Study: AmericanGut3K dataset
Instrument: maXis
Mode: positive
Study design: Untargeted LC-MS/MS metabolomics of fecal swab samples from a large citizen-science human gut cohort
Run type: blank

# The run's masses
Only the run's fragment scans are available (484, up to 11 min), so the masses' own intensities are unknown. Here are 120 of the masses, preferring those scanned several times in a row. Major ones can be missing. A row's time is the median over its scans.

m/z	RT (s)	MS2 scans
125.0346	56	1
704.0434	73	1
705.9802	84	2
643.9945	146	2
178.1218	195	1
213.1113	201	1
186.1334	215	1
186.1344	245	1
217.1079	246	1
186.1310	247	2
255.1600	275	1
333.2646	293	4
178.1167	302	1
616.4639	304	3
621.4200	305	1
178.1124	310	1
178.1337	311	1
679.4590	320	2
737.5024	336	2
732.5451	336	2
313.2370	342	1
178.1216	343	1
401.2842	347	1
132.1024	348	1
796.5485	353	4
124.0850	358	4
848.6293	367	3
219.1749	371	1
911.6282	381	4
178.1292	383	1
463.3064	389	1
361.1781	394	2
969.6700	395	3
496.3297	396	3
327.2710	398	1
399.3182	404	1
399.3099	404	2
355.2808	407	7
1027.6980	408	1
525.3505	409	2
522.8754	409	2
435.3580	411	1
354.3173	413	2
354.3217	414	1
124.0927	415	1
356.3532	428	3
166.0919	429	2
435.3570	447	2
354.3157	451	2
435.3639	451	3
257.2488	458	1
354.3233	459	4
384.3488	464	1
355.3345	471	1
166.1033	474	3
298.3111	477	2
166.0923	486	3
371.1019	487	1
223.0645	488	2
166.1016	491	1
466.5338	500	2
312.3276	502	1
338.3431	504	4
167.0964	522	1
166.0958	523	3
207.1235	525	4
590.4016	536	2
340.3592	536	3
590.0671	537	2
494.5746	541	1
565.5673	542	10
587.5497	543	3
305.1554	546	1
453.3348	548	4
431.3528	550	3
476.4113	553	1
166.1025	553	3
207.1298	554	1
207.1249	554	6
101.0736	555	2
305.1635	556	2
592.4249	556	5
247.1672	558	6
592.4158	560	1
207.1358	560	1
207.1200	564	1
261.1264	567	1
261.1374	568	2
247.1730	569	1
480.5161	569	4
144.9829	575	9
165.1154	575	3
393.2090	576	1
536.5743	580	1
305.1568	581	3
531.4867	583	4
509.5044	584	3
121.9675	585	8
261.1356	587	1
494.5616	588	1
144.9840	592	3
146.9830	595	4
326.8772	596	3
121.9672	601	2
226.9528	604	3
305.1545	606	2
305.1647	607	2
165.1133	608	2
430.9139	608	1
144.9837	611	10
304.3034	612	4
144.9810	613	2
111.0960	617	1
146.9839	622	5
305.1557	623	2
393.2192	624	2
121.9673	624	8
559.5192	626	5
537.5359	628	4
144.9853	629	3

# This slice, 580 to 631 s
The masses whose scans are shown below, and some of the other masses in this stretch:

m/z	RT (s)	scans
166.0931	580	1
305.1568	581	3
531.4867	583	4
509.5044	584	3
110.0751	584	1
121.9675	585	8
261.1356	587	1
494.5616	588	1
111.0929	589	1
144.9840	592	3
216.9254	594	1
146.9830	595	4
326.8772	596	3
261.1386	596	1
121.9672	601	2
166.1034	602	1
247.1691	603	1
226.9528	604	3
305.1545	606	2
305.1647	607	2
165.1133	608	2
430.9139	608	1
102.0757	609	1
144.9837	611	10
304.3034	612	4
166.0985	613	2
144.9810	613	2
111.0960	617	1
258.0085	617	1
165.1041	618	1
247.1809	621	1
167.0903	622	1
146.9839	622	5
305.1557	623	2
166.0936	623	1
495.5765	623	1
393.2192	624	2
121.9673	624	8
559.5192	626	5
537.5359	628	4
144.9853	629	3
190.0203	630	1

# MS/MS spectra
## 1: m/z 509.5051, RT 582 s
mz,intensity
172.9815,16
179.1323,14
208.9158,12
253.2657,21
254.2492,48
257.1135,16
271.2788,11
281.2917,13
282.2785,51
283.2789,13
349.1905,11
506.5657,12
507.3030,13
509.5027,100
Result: Best ion formula, uncertain: C32H65N2O2+. This scan alone may not settle the call.

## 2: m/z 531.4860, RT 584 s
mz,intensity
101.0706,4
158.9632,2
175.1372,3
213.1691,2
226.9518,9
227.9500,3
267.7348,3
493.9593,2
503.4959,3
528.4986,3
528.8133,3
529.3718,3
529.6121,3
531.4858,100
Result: Ion formula C32H64N2NaO2+; adduct and structure open. Another ion of the same compound would help confirm this.

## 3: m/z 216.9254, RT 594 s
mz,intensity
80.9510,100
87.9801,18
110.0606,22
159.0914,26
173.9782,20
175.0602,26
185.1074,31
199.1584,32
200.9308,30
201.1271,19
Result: Formula: undetermined. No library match.

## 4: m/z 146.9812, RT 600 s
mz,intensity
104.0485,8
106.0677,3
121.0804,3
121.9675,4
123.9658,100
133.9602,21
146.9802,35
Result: Likely inorganic or metal-containing ion. Estimated probability 0.80.

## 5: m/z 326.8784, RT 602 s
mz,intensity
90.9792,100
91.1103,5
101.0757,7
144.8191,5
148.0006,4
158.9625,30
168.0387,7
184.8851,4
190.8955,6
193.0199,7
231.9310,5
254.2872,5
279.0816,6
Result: Probably not a sample metabolite as such: salt cluster ion, C2H6O6Cl2Na4K+. Estimated probability 0.97.

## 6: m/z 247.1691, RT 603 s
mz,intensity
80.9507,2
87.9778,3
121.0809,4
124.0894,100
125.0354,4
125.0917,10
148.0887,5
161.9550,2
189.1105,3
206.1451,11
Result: Best ion formula, uncertain: C16H23O2+. This scan alone may not settle the call.

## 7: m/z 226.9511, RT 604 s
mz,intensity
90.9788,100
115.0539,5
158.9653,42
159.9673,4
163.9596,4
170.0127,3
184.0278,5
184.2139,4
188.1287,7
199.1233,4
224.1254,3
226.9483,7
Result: Likely salt cluster ion. Estimated probability 0.80.

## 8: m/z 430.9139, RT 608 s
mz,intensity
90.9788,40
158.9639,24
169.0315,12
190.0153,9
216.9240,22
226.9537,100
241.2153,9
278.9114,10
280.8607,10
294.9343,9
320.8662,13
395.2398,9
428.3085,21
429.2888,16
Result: Likely salt cluster ion. This scan alone may not settle the call. Estimated probability 0.72.

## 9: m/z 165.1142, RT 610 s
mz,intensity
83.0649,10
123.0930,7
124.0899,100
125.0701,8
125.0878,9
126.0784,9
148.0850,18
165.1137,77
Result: Best ion formula, uncertain: C8H13N4+. This scan alone may not settle the call.

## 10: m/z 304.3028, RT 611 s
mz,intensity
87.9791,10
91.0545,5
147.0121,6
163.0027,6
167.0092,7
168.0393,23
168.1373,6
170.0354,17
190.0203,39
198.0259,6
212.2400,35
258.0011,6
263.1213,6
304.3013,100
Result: Small ions: 91.0545 C7H7+. Formula: undetermined. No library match.

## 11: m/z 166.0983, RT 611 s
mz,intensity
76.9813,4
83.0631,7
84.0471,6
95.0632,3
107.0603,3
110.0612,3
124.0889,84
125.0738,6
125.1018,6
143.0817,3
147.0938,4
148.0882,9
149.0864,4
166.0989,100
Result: Mass differences fit H2O to 148.0882. Formula candidates: C8H12N3O+, score 0.25. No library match.

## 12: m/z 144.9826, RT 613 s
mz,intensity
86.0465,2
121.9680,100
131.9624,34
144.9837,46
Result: Likely inorganic or metal-containing ion. Estimated probability 0.80.

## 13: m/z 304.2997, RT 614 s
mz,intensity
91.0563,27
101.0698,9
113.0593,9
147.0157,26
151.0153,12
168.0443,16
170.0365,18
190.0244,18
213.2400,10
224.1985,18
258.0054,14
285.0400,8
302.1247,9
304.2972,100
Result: Ion formula C21H38N+; adduct and structure open. This scan alone may not settle the call.

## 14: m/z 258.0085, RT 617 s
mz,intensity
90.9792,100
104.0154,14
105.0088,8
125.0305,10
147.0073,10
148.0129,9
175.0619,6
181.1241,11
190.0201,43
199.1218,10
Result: Likely inorganic or metal-containing ion. This scan alone may not settle the call. Estimated probability 0.56.

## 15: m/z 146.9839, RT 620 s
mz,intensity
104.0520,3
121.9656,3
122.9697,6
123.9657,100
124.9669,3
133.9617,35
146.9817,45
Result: Likely inorganic or metal-containing ion. Estimated probability 0.80.

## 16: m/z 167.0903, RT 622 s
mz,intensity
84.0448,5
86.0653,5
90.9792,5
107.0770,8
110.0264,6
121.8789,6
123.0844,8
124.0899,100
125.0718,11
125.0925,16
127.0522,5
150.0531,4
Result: Best ion formula, uncertain: C9H12NO2+. The selected precursor is its M+1 isotope peak.

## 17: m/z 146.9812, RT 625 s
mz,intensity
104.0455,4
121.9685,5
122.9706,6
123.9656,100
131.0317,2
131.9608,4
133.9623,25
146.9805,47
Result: Likely inorganic or metal-containing ion. Estimated probability 0.80.

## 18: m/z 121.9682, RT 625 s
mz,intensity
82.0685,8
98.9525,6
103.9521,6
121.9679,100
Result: Likely inorganic or metal-containing ion. Estimated probability 0.80.

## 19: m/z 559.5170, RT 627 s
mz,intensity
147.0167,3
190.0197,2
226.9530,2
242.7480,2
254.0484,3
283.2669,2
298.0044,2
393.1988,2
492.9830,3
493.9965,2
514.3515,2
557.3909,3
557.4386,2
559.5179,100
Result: Best ion formula, uncertain: C34H68N2NaO2+. Another ion of the same compound would help confirm this.

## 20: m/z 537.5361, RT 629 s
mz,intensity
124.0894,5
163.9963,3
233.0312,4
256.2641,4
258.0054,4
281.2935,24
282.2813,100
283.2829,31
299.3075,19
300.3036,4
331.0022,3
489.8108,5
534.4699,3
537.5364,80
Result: Ion formula C34H69N2O2+; adduct and structure open. This scan alone may not settle the call.

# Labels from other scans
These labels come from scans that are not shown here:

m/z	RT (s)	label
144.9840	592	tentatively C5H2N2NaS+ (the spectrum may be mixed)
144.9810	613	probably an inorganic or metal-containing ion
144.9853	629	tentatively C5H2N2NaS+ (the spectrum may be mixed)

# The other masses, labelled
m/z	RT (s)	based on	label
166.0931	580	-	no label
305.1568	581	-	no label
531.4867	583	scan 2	probably C32H64N2NaO2+
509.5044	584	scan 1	tentatively C32H65N2O2+
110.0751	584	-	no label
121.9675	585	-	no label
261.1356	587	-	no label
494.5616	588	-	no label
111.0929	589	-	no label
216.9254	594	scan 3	no label
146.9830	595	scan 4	probably an inorganic or metal-containing ion
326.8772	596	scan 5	probably a salt cluster ion
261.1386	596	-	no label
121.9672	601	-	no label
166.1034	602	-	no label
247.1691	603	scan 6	tentatively C16H23O2+
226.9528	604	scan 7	probably a salt cluster ion
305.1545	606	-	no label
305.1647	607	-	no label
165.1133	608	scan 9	tentatively C8H13N4+
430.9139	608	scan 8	probably a salt cluster ion
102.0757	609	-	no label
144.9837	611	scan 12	probably an inorganic or metal-containing ion
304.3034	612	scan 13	probably C21H38N+
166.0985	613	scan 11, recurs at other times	no label (perhaps background, or a peak's tail)
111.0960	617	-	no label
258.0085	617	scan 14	probably an inorganic or metal-containing ion
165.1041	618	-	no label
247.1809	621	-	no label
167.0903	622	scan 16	perhaps an isotope peak of C9H12NO2+
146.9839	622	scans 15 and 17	probably an inorganic or metal-containing ion
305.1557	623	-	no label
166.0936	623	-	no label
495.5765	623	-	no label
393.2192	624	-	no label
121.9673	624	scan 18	probably an inorganic or metal-containing ion
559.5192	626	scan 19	tentatively C34H68N2NaO2+
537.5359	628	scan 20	probably C34H69N2O2+
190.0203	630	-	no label